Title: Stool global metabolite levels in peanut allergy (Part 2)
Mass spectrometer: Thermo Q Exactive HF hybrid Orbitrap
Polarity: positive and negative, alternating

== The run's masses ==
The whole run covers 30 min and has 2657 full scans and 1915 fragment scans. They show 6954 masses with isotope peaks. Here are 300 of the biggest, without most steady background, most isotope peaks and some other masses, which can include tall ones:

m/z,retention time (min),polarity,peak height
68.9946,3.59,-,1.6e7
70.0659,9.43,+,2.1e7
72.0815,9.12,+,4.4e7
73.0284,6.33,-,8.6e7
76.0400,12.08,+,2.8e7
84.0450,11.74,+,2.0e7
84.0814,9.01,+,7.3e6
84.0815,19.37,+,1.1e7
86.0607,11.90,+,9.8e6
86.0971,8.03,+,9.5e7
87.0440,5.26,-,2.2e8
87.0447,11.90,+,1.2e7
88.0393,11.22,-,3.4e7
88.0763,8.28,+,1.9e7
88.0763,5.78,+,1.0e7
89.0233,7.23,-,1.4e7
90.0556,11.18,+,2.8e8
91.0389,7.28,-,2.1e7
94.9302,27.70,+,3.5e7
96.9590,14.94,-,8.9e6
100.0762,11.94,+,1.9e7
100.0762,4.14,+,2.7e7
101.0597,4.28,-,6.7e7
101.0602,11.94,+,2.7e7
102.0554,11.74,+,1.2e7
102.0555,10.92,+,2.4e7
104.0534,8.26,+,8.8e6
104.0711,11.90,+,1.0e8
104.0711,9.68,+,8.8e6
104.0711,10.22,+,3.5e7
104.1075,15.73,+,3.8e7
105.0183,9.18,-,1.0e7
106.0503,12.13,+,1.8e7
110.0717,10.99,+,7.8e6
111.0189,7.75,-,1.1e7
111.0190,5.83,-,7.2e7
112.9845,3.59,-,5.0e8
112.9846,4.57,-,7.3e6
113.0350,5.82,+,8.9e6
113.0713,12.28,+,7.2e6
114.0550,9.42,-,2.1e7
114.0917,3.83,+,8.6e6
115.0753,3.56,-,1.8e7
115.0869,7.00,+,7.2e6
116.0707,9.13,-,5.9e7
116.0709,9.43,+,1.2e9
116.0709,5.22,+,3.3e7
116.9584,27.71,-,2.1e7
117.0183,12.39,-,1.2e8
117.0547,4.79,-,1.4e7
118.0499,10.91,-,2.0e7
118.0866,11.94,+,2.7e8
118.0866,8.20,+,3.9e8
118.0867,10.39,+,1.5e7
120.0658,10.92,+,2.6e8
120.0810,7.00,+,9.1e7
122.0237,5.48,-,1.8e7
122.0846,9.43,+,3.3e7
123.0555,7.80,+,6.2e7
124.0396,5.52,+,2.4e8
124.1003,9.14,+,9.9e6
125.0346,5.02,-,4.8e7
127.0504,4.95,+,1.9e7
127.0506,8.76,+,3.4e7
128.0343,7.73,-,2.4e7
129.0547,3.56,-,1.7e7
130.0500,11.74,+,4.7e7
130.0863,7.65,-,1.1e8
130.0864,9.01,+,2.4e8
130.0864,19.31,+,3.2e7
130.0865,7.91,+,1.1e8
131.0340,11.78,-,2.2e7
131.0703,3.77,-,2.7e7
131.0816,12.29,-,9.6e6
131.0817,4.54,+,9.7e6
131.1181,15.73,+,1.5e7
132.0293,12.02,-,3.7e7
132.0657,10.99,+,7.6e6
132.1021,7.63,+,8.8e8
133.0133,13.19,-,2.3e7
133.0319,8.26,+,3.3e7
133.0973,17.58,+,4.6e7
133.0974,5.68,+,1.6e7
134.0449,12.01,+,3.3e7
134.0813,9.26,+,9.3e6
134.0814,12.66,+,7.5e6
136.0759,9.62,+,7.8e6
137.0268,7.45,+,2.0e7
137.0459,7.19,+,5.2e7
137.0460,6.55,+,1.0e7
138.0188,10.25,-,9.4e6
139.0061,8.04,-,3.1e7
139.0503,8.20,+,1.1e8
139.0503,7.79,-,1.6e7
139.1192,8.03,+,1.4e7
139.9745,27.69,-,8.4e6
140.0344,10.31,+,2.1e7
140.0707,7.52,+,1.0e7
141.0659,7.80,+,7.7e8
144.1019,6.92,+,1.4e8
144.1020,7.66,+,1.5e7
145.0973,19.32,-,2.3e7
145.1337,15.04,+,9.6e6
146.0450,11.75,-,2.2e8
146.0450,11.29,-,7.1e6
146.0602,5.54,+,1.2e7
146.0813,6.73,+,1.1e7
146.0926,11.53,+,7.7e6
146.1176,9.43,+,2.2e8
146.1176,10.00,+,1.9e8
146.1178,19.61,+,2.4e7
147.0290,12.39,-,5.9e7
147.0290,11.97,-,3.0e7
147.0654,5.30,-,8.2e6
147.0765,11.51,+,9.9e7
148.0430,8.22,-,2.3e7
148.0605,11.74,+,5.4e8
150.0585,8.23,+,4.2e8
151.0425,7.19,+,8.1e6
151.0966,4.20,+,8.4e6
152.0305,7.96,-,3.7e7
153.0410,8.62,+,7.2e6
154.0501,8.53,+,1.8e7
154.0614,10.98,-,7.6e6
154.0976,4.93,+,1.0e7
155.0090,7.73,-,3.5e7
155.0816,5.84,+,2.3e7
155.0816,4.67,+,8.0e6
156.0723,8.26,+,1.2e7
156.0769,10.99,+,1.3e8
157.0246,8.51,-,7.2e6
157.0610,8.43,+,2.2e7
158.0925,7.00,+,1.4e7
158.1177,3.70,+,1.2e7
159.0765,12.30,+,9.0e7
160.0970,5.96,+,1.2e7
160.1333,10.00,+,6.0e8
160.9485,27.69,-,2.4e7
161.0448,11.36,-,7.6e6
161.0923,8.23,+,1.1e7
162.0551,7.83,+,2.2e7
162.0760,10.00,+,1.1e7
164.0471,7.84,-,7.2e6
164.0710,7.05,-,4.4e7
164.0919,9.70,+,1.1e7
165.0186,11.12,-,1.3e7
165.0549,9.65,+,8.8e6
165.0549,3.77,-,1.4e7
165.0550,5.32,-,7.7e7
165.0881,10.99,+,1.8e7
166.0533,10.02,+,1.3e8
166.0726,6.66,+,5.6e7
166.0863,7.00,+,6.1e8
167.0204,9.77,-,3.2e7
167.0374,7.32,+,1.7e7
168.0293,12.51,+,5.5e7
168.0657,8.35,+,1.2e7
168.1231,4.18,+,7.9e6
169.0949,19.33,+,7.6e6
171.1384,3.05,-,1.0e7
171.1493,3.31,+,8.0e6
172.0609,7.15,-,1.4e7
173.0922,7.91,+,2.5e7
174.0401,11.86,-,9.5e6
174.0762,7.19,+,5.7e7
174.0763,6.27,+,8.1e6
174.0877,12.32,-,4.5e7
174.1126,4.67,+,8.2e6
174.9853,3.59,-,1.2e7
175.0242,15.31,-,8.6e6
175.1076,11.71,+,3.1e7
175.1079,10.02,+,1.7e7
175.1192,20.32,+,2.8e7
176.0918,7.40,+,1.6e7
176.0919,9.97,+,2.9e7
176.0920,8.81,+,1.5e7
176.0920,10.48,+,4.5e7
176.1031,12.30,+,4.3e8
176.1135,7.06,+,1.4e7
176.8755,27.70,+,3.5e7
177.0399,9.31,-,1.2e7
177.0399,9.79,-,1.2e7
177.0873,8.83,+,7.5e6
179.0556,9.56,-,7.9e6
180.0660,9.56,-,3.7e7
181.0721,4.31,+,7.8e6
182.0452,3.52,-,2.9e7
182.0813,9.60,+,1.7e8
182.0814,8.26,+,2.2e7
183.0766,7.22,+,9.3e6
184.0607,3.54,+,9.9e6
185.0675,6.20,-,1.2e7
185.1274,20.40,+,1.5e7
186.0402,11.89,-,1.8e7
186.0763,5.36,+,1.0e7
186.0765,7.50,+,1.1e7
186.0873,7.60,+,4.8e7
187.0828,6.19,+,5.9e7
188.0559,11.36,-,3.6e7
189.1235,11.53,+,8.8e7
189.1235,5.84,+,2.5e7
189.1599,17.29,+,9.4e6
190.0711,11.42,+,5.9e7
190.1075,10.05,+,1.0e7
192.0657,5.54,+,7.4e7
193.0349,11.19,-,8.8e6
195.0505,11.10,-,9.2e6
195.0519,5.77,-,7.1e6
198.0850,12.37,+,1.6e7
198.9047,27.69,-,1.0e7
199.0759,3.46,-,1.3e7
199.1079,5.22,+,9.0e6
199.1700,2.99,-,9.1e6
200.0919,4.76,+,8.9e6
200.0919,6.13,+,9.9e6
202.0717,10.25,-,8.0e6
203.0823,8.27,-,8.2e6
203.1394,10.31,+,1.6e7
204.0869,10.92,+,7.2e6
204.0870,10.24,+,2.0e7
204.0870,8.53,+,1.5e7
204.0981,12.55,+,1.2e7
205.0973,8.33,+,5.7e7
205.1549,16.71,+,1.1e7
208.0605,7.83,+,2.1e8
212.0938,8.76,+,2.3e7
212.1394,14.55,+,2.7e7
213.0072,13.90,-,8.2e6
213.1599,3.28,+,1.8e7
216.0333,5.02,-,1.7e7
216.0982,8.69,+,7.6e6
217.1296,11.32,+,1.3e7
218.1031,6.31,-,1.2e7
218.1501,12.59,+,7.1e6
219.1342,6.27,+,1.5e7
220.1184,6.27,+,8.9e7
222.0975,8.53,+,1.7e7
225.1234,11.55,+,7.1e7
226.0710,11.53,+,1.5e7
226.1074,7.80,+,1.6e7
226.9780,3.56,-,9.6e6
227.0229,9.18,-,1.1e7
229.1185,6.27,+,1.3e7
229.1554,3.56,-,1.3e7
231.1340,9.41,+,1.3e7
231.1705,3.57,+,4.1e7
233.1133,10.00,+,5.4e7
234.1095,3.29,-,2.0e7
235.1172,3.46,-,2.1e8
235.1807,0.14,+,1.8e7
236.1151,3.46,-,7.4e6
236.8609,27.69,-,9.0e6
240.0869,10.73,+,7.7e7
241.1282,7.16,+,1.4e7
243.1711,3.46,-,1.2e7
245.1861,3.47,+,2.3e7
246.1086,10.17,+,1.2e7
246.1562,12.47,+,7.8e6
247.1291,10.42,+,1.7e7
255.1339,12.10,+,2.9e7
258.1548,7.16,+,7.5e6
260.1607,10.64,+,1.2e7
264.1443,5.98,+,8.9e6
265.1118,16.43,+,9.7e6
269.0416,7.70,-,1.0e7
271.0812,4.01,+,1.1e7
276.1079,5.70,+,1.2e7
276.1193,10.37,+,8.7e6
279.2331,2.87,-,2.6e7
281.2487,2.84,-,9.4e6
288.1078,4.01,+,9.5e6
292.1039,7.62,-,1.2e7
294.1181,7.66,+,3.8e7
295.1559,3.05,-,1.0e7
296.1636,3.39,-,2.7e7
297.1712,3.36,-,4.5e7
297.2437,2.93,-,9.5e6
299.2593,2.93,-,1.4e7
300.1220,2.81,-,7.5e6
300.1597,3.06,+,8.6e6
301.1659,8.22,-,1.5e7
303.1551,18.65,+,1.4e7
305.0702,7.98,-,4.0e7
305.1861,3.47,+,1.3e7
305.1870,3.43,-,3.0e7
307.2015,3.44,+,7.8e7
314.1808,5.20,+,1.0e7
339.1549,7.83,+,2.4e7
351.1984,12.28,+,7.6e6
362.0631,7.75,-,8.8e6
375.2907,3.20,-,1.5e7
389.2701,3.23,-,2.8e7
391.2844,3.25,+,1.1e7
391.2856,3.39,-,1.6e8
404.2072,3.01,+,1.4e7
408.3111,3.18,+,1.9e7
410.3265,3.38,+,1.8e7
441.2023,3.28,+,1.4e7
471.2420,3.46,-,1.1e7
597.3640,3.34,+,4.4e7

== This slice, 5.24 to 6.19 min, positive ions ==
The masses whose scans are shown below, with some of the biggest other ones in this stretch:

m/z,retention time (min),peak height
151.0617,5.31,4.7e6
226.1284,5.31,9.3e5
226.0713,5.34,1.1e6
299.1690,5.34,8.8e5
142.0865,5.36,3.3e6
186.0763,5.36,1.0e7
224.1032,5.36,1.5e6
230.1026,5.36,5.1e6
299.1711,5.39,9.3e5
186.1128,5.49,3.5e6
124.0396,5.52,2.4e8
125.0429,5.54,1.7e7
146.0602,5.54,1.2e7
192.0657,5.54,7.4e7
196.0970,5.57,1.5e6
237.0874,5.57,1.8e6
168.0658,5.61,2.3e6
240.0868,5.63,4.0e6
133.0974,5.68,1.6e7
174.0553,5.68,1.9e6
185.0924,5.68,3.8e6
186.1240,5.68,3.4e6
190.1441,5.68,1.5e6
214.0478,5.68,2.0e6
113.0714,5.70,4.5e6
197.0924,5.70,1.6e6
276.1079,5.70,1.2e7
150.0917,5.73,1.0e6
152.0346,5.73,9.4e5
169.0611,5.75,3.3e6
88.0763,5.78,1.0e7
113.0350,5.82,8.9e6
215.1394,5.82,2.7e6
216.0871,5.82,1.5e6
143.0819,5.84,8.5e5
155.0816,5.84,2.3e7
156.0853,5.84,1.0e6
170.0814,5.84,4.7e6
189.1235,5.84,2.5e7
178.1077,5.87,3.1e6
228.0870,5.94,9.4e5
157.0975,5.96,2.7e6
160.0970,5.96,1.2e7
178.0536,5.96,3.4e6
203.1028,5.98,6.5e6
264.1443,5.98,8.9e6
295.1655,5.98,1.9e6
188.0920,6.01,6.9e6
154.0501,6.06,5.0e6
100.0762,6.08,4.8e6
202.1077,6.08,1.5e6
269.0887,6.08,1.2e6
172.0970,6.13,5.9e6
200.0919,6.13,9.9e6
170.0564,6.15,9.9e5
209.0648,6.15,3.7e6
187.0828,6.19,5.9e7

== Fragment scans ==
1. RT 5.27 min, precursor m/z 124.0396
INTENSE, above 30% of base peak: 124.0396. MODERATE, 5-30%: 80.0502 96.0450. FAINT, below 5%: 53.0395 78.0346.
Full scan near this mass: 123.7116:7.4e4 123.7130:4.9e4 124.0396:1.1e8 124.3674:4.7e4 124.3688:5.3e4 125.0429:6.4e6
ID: Likely nicotinic acid, O=C(O)c1cccnc1 (C6H5NO2, [M+H]+). Likely class: Pyridines and derivatives.
Ranked candidates for C6H5NO2 [M+H]+: nicotinic acid, O=C(O)c1cccnc1 88%; not listed 12%
Annotated peaks: m/z 53.0395 C4H5+; m/z 78.0346 C5H4N+; m/z 80.0502 C5H6N+; m/z 96.0450 C5H6NO+; m/z 124.0396 C6H6NO2+ precursor

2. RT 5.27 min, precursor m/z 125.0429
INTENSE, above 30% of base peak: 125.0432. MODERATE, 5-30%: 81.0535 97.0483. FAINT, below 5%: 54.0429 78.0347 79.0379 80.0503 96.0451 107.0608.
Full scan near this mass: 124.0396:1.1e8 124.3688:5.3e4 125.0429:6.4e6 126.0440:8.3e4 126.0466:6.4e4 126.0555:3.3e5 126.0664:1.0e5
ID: Ion formula C6H6NO2+; adduct and structure open. What was isolated is the M+1 isotope of that ion.

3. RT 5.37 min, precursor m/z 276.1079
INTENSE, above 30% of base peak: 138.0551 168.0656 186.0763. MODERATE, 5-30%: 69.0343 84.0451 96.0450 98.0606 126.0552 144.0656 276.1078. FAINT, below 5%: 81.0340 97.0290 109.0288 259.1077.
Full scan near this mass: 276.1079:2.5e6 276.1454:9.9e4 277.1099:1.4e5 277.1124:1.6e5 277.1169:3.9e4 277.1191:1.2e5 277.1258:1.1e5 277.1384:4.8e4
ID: Ion formula C11H18NO7+; adduct and structure open. Likely class: Organooxygen compounds.
Annotated peaks: m/z 69.0343 C4H5O+; m/z 81.0340 C5H5O+; m/z 84.0451 C4H6NO+; m/z 96.0450 C5H6NO+; m/z 97.0290 C5H5O2+; m/z 98.0606 C5H8NO+; m/z 126.0552 C6H8NO2+; m/z 138.0551 C7H8NO2+; m/z 144.0656 C6H10NO3+; m/z 168.0656 C8H10NO3+; m/z 186.0763 C8H12NO4+; m/z 276.1078 C11H18NO7+ precursor

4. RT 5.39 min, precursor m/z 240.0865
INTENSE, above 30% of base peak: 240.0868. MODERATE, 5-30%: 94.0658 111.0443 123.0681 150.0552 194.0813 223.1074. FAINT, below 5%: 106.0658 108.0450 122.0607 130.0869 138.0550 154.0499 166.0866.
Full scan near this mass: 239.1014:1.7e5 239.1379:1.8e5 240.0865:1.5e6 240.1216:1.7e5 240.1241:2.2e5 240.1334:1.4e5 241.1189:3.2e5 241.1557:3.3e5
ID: Ion C11H14NO5+, likely [M+H]+ of C11H13NO5; structure open.
Annotated peaks: m/z 94.0658 C6H8N+; m/z 106.0658 C7H8N+; m/z 108.0450 C6H6NO+; m/z 111.0443 C6H7O2+; m/z 122.0607 C7H8NO+; m/z 123.0681 C7H9NO+•; m/z 138.0550 C7H8NO2+; m/z 150.0552 C8H8NO2+; m/z 154.0499 C7H8NO3+; m/z 166.0866 C9H12NO2+; m/z 194.0813 C10H12NO3+; m/z 240.0868 C11H14NO5+ precursor

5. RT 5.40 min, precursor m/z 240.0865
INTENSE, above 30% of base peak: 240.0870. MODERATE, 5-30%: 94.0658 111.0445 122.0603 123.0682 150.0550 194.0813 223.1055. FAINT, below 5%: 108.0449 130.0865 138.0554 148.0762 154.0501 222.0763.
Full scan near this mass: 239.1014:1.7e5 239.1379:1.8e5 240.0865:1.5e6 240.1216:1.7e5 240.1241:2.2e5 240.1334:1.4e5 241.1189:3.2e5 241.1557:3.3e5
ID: Ion C11H14NO5+, likely [M+H]+ of C11H13NO5; structure open.
Annotated peaks: m/z 94.0658 C6H8N+; m/z 108.0449 C6H6NO+; m/z 111.0445 C6H7O2+; m/z 122.0603 C7H8NO+; m/z 123.0682 C7H9NO+•; m/z 138.0554 C7H8NO2+; m/z 148.0762 C9H10NO+; m/z 150.0550 C8H8NO2+; m/z 154.0501 C7H8NO3+; m/z 194.0813 C10H12NO3+; m/z 222.0763 C11H12NO4+; m/z 240.0870 C11H14NO5+ precursor

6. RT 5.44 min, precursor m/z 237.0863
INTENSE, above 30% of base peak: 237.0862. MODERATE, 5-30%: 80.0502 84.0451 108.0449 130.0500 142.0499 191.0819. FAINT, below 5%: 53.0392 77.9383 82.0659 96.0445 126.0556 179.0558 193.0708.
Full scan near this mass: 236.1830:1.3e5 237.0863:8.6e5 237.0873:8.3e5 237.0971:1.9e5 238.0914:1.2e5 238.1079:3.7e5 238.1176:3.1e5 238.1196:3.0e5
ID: Ion formula C11H13N2O4+; adduct and structure open. Likely class: Carboxylic acids and derivatives.
Annotated peaks: m/z 53.0392 C4H5+; m/z 80.0502 C5H6N+; m/z 82.0659 C5H8N+; m/z 84.0451 C4H6NO+; m/z 96.0445 C5H6NO+; m/z 108.0449 C6H6NO+; m/z 126.0556 C6H8NO2+; m/z 130.0500 C5H8NO3+; m/z 142.0499 C6H8NO3+; m/z 191.0819 C10H11N2O2+; m/z 237.0862 C11H13N2O4+ precursor

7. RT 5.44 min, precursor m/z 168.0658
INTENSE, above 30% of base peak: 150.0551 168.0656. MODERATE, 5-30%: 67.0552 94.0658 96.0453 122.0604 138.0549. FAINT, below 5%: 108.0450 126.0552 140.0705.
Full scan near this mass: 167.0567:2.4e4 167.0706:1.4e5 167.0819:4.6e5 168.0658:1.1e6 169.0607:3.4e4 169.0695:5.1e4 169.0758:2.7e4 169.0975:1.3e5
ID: Comes out with scan 3, whose fragments include this mass, so it may be a piece broken off in the ion source. Going by this scan only: Ion C8H10NO3+, likely [M+H]+ of C8H9NO3; structure open. Likely class: Pyridines and derivatives.
Ranked candidates for C8H9NO3 [M+H]+: Pyridoxal, Cc1ncc(CO)c(C=O)c1O 15%; not listed 85%
Annotated peaks: m/z 67.0552 C5H7+; m/z 94.0658 C6H8N+; m/z 96.0453 C5H6NO+; m/z 122.0604 C7H8NO+; m/z 138.0549 C7H8NO2+; m/z 150.0551 C8H8NO2+; m/z 168.0656 C8H10NO3+ precursor

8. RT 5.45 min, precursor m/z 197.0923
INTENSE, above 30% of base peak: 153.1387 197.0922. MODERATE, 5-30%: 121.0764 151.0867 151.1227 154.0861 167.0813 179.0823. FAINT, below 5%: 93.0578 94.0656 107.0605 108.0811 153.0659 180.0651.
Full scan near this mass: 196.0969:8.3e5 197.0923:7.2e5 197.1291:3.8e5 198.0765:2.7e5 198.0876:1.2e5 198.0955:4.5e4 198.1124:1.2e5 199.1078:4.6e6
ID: Ion formula probably C9H13N2O3+.
Annotated peaks: m/z 93.0578 C6H7N+•; m/z 94.0656 C6H8N+; m/z 107.0605 C6H7N2+; m/z 108.0811 C7H10N+; m/z 121.0764 C7H9N2+; m/z 151.0867 C8H11N2O+; m/z 153.0659 C7H9N2O2+; m/z 154.0861 C8H12NO2+; m/z 167.0813 C8H11N2O2+; m/z 179.0823 C9H11N2O2+; m/z 180.0651 C9H10NO3+; m/z 197.0922 C9H13N2O3+ precursor

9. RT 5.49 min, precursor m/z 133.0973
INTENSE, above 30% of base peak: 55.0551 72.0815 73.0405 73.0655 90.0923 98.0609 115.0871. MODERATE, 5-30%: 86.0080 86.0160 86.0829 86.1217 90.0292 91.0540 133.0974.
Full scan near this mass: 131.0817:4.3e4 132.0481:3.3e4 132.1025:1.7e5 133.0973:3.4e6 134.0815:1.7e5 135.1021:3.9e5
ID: Ion C5H13N2O2+, likely [M+H]+ of C5H12N2O2; structure open. Likely class: Carboximidic acids and derivatives.
Ranked candidates for C5H12N2O2 [M+H]+: 4-hydroxybutylurea, NC(=O)NCCCCO (in silico) 19%; not listed 81%
Annotated peaks: m/z 55.0551 C4H7+; m/z 72.0815 C4H10N+; m/z 73.0405 C2H5N2O+; m/z 73.0655 C4H9O+; m/z 90.0923 C4H12NO+; m/z 98.0609 C5H8NO+; m/z 115.0871 C5H11N2O+; m/z 133.0974 C5H13N2O2+ precursor

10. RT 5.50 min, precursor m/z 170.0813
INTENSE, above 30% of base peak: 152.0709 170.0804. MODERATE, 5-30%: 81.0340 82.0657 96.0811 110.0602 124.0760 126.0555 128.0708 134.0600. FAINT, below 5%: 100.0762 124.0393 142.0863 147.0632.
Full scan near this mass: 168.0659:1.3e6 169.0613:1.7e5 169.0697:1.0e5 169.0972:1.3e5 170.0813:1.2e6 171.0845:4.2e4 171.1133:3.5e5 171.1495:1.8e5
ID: Ion formula C8H12NO3+; adduct and structure open.
Annotated peaks: m/z 81.0340 C5H5O+; m/z 82.0657 C5H8N+; m/z 96.0811 C6H10N+; m/z 100.0762 C5H10NO+; m/z 110.0602 C6H8NO+; m/z 124.0393 C6H6NO2+; m/z 124.0760 C7H10NO+; m/z 126.0555 C6H8NO2+; m/z 128.0708 C6H10NO2+; m/z 134.0600 C8H8NO+; m/z 142.0863 C7H12NO2+; m/z 152.0709 C8H10NO2+; m/z 170.0804 C8H12NO3+ precursor

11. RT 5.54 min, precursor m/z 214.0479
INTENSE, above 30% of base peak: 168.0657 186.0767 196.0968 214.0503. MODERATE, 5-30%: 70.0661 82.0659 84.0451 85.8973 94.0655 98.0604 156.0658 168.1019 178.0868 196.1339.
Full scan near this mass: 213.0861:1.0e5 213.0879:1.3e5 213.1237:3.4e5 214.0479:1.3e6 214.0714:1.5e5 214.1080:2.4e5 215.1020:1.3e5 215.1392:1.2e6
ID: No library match. No confident formula. Low-mass fragments fit 94.0655 C6H8N+, 84.0451 C4H6NO+, 70.0661 C4H8N+. Commonly read as 84.0451 (glutamate or glutamine fragment), 70.0661 (proline immonium), though other structures fit.

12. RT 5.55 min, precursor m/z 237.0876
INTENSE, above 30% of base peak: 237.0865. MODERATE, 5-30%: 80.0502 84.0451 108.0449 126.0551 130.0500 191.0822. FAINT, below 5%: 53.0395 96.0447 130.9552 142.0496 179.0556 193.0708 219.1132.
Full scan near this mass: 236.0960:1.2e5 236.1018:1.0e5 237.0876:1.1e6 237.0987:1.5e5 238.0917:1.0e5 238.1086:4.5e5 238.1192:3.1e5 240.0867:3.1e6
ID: Ion formula C11H13N2O4+; adduct and structure open. Likely class: Carboxylic acids and derivatives.
Annotated peaks: m/z 53.0395 C4H5+; m/z 80.0502 C5H6N+; m/z 84.0451 C4H6NO+; m/z 96.0447 C5H6NO+; m/z 108.0449 C6H6NO+; m/z 126.0551 C6H8NO2+; m/z 130.0500 C5H8NO3+; m/z 142.0496 C6H8NO3+; m/z 191.0822 C10H11N2O2+; m/z 237.0865 C11H13N2O4+ precursor

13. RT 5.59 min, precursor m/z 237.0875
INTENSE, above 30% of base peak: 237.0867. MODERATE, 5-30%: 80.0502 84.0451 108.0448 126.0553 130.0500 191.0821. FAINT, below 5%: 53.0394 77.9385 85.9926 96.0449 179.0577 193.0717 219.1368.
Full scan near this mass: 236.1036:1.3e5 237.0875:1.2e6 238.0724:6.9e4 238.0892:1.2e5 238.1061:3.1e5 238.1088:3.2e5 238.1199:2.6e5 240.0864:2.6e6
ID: Ion formula C11H13N2O4+; adduct and structure open. Likely class: Carboxylic acids and derivatives.
Annotated peaks: m/z 53.0394 C4H5+; m/z 80.0502 C5H6N+; m/z 84.0451 C4H6NO+; m/z 96.0449 C5H6NO+; m/z 108.0448 C6H6NO+; m/z 126.0553 C6H8NO2+; m/z 130.0500 C5H8NO3+; m/z 191.0821 C10H11N2O2+; m/z 237.0867 C11H13N2O4+ precursor

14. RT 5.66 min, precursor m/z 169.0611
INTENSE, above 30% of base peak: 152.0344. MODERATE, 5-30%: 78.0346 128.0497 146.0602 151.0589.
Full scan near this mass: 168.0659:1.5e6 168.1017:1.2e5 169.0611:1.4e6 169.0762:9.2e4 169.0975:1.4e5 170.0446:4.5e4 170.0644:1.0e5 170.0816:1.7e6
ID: Ion formula C7H9N2O3+; adduct and structure open.
Ranked candidates for C7H8N2O3 [M+H]+: 3-hydrazinyl-4-hydroxybenzoic acid, NNc1cc(C(=O)O)ccc1O 16%; 5-hydrazinyl-2-hydroxybenzoic acid, NNc1ccc(O)c(C(=O)O)c1 5%; NNc1c(O)cccc1C(=O)O (in silico) 4%; 3-hydrazinyl-2-hydroxybenzoic acid, NNc1cccc(C(=O)O)c1O 4%; not listed 71%
Annotated peaks: m/z 78.0346 C5H4N+; m/z 152.0344 C7H6NO3+

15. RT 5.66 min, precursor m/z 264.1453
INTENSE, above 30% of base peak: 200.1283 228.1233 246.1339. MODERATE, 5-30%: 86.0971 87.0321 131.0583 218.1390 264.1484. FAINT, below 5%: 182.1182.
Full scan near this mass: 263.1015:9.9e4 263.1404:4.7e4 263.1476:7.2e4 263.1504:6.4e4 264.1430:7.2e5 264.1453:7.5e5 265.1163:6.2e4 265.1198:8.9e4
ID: Ion C11H22NO6+, likely [M+H]+ of C11H21NO6; structure open. Likely class: Carboxylic acids and derivatives.
Ranked candidates for C11H21NO6 [M+H]+: CC(C)CC(NCC(=O)C(O)C(O)CO)C(=O)O 18%; CC(C)CC(NCC1(O)OCC(O)C1O)C(=O)O (in silico) 6%; not listed 76%
Annotated peaks: m/z 86.0971 C5H12N+; m/z 182.1182 C10H16NO2+; m/z 200.1283 C10H18NO3+; m/z 218.1390 C10H20NO4+; m/z 228.1233 C11H18NO4+; m/z 246.1339 C11H20NO5+

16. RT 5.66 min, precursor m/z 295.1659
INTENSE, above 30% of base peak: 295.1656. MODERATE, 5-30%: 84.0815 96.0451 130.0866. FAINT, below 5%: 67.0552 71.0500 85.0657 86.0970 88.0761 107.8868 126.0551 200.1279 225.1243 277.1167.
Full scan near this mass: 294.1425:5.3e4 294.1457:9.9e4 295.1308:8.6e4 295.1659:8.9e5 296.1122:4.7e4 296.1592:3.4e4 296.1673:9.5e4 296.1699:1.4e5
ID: Ion formula C15H23N2O4+; adduct and structure open. Likely class: Carboxylic acids and derivatives.
Annotated peaks: m/z 67.0552 C5H7+; m/z 84.0815 C5H10N+; m/z 85.0657 C5H9O+; m/z 86.0970 C5H12N+; m/z 88.0761 C4H10NO+; m/z 96.0451 C5H6NO+; m/z 126.0551 C6H8NO2+; m/z 130.0866 C6H12NO2+; m/z 200.1279 C10H18NO3+; m/z 225.1243 C11H17N2O3+; m/z 295.1656 C15H23N2O4+ precursor

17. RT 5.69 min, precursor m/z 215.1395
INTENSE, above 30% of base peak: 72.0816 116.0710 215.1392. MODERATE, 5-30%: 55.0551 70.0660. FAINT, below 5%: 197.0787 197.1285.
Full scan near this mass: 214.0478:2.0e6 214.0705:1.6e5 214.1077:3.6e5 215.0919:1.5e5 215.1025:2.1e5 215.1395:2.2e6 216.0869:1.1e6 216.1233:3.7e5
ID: Neutral formula C10H18N2O3 ([M+H]+); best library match Valylproline, SMILES CC(C)C(N)C(=O)N1CCCC1C(=O)O. Class: Organic acids and derivatives > Carboxylic acids and derivatives.
Annotated peaks: m/z 55.0551 C4H7+; m/z 70.0660 C4H8N+ pyrrolinium (proline/pyrrolidine immonium); m/z 72.0816 C4H10N+ valine immonium; m/z 116.0710 C5H10NO2+ (piece *N1CCCC1C(=O)O); m/z 215.1392 C10H19N2O3+ precursor

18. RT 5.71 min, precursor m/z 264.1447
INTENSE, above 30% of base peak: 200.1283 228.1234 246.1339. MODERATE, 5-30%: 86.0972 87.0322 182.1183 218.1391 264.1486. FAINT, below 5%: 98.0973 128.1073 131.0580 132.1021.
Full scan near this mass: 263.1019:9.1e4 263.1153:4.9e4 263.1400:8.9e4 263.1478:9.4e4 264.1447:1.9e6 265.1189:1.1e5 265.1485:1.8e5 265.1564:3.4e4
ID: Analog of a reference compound (CC(C)CC(NC(C=O)C(O)C(O)C(O)CO)C(=O)O); mass difference -30.0106, -CH2O. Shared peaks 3, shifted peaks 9. Likely C11H21NO6, observed as [M+H]+. The scaffold is a hypothesis.
Annotated peaks: m/z 86.0972 C5H12N+; m/z 98.0973 C6H12N+; m/z 128.1073 C7H14NO+; m/z 132.1021 C6H14NO2+; m/z 182.1183 C10H16NO2+; m/z 200.1283 C10H18NO3+; m/z 218.1391 C10H20NO4+; m/z 228.1234 C11H18NO4+; m/z 246.1339 C11H20NO5+

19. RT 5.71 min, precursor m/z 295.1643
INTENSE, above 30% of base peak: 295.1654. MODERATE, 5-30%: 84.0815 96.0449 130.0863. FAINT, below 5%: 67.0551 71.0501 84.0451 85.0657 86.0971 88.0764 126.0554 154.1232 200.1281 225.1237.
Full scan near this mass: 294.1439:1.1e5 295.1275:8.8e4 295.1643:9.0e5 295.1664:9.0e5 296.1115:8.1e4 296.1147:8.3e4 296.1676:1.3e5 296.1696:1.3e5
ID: Ion formula C15H23N2O4+; adduct and structure open. Likely class: Carboxylic acids and derivatives.
Annotated peaks: m/z 67.0551 C5H7+; m/z 84.0815 C5H10N+; m/z 85.0657 C5H9O+; m/z 88.0764 C4H10NO+; m/z 96.0449 C5H6NO+; m/z 126.0554 C6H8NO2+; m/z 130.0863 C6H12NO2+; m/z 200.1281 C10H18NO3+; m/z 225.1237 C11H17N2O3+; m/z 295.1654 C15H23N2O4+ precursor

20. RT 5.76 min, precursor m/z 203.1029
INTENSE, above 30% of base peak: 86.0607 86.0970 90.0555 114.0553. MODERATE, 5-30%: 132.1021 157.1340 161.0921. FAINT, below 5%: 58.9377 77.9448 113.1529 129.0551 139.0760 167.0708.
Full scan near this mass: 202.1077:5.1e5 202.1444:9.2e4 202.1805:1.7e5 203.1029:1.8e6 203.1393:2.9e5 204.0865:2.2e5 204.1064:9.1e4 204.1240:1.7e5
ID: Ion C8H15N2O4+, likely [M+H]+ of C8H14N2O4; structure open. Likely class: Carboxylic acids and derivatives.
Ranked candidates for C8H14N2O4 [M+H]+: 2-[[(2S)-2-acetamidopropanoyl]amino]propanoic acid, CC(=O)NC(C)C(=O)NC(C)C(=O)O 51%; not listed 49%
Annotated peaks: m/z 86.0607 C4H8NO+; m/z 86.0970 C5H12N+; m/z 90.0555 C3H8NO2+; m/z 114.0553 C5H8NO2+; m/z 129.0551 C6H9O3+; m/z 132.1021 C6H14NO2+; m/z 161.0921 C6H13N2O3+

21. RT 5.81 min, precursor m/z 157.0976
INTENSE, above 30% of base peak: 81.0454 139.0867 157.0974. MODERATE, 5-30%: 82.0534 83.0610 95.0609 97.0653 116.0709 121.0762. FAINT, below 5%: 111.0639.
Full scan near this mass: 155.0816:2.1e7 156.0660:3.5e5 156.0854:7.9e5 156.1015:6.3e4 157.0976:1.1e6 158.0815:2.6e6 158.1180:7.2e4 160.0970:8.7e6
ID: Ion C7H13N2O2+, likely [M+H]+ of C7H12N2O2; structure open.
Ranked candidates for C7H12N2O2 [M+H]+: CC(O)C(O)Cc1cnc[nH]1 (in silico) 17%; not listed 83%
Annotated peaks: m/z 81.0454 C4H5N2+; m/z 83.0610 C4H7N2+; m/z 95.0609 C5H7N2+; m/z 97.0653 C6H9O+; m/z 116.0709 C5H10NO2+; m/z 121.0762 C7H9N2+; m/z 139.0867 C7H11N2O+; m/z 157.0974 C7H13N2O2+ precursor

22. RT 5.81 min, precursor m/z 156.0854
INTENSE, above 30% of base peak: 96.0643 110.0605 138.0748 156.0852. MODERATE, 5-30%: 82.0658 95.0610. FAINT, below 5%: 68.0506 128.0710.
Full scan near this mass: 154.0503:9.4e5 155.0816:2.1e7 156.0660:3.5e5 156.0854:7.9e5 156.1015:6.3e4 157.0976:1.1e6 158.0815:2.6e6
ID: Ion formula C7H11N2O2+; adduct and structure open. What was isolated is the M+1 isotope of that ion.

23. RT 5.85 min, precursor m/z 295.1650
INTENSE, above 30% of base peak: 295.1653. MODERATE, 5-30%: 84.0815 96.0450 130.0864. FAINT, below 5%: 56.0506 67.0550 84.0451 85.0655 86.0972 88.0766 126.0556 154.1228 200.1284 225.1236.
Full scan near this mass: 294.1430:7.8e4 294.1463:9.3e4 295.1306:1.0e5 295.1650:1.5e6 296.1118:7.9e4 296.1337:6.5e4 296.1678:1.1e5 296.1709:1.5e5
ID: Ion formula C15H23N2O4+; adduct and structure open. Likely class: Carboxylic acids and derivatives.
Annotated peaks: m/z 56.0506 C3H6N+; m/z 67.0550 C5H7+; m/z 84.0451 C4H6NO+; m/z 84.0815 C5H10N+; m/z 85.0655 C5H9O+; m/z 86.0972 C5H12N+; m/z 88.0766 C4H10NO+; m/z 96.0450 C5H6NO+; m/z 126.0556 C6H8NO2+; m/z 130.0864 C6H12NO2+; m/z 200.1284 C10H18NO3+; m/z 225.1236 C11H17N2O3+; m/z 295.1653 C15H23N2O4+ precursor

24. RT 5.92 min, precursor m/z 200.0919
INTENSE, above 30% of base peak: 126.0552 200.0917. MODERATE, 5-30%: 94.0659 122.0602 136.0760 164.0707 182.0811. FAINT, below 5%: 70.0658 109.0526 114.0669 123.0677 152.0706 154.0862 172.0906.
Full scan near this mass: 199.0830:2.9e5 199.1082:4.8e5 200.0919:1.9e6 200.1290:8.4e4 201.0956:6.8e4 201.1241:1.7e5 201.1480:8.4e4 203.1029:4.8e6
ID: Ion C9H14NO4+, likely [M+H]+ of C9H13NO4; structure open.
Ranked candidates for C9H13NO4 [M+H]+: Cc1ncc(CO)c(C(O)CO)c1O (in silico) 15%; 1-(3-hydroxy-6-methyl-2-pyridinyl)propane-1,2,3-triol, Cc1ccc(O)c(C(O)C(O)CO)n1 5%; CC(=O)C1=CC(=O)CC(O)C(CO)N1 4%; not listed 76%
Annotated peaks: m/z 94.0659 C6H8N+; m/z 122.0602 C7H8NO+; m/z 126.0552 C6H8NO2+; m/z 136.0760 C8H10NO+; m/z 152.0706 C8H10NO2+; m/z 154.0862 C8H12NO2+; m/z 164.0707 C9H10NO2+; m/z 182.0811 C9H12NO3+; m/z 200.0917 C9H14NO4+ precursor

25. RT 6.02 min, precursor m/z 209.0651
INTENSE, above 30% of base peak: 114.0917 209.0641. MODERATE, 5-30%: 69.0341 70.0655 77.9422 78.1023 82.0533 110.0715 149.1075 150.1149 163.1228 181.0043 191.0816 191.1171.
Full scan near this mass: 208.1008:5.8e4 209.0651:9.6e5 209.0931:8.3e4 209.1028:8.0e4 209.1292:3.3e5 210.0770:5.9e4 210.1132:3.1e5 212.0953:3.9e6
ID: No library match. No confident formula. Low-mass fragments fit 69.0341 C4H5O+.

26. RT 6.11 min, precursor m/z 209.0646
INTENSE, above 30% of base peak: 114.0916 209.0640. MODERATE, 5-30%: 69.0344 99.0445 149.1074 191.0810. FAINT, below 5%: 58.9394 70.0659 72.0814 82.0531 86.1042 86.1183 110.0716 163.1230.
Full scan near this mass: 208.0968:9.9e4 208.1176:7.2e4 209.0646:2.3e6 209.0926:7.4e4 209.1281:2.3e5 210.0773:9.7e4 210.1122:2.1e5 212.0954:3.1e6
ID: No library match. No confident formula. Low-mass fragments fit 99.0445 C5H7O2+, 69.0344 C4H5O+.

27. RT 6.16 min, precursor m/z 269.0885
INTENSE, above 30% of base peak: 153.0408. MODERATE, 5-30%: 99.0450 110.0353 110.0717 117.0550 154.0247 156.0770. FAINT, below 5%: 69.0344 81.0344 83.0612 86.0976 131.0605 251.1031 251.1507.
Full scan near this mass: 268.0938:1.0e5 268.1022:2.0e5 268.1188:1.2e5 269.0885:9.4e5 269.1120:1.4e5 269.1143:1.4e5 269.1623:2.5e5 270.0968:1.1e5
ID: Ion C10H13N4O5+, likely [M+H]+ of C10H12N4O5; structure open. Likely class: Purine nucleosides.
Ranked candidates for C10H12N4O5 [M+H]+: O=c1[nH]c(=O)c2ncn(C3CC(O)C(CO)O3)c2[nH]1 6%; xanthosine, O=c1nc(O)c2c(ncn2C2CC(O)C(CO)O2)[nH]1 4%; not listed 90%
Annotated peaks: m/z 81.0344 C5H5O+; m/z 99.0450 C5H7O2+; m/z 110.0353 C4H4N3O+; m/z 110.0717 C5H8N3+; m/z 117.0550 C5H9O3+; m/z 153.0408 C5H5N4O2+; m/z 154.0247 C5H4N3O3+; m/z 156.0770 C6H10N3O2+

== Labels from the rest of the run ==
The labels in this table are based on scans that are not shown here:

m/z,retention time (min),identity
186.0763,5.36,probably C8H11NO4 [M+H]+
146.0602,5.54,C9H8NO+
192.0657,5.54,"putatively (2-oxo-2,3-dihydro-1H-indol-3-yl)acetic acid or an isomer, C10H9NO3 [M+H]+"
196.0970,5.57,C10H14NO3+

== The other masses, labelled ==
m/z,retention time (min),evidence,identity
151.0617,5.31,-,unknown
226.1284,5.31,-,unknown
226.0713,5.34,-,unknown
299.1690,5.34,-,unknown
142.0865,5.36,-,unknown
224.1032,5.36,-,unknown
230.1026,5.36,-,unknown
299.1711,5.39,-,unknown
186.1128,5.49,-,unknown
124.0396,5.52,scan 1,"likely nicotinic acid, C6H5NO2 [M+H]+"
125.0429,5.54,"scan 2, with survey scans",probably an isotope peak of 124.0396
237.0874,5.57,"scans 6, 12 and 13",C11H13N2O4+
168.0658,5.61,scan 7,probably C8H9NO3 [M+H]+
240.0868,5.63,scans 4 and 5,probably C11H13NO5 [M+H]+
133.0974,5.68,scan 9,probably C5H12N2O2 [M+H]+
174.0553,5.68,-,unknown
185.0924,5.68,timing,probably [M+NH4]+ of the molecule that gives 168.0658 (C8H9NO3)
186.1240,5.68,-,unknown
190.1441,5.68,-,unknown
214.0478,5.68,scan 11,unknown
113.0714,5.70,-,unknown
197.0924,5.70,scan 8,tentatively C9H13N2O3+
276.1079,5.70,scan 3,C11H18NO7+
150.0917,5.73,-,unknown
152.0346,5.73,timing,probably an in-source fragment of the molecule that gives 169.0611 (C7H9N2O3+)
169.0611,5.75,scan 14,C7H9N2O3+
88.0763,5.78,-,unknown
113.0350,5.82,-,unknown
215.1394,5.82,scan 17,"putatively Valylproline, C10H18N2O3 [M+H]+"
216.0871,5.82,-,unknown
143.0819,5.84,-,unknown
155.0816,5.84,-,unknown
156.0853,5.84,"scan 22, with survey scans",probably an isotope peak of 155.0816
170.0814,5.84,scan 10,C8H12NO3+
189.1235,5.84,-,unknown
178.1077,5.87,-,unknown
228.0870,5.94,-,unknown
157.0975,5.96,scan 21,probably C7H12N2O2 [M+H]+
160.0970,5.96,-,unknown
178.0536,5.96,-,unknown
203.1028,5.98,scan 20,probably C8H14N2O4 [M+H]+
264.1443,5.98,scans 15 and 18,probably C11H21NO6 [M+H]+
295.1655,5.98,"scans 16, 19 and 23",C15H23N2O4+
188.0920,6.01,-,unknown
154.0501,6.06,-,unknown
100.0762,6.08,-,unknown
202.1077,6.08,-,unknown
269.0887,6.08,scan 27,probably C10H12N4O5 [M+H]+
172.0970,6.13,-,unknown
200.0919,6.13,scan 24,probably C9H13NO4 [M+H]+
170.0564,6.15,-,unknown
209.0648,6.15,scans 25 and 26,unknown
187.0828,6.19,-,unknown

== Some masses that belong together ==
- At 5.61 min, 2 masses probably come from one molecule, C8H9NO3: 168.0658 [M+H]+ and 185.0924 [M+NH4]+.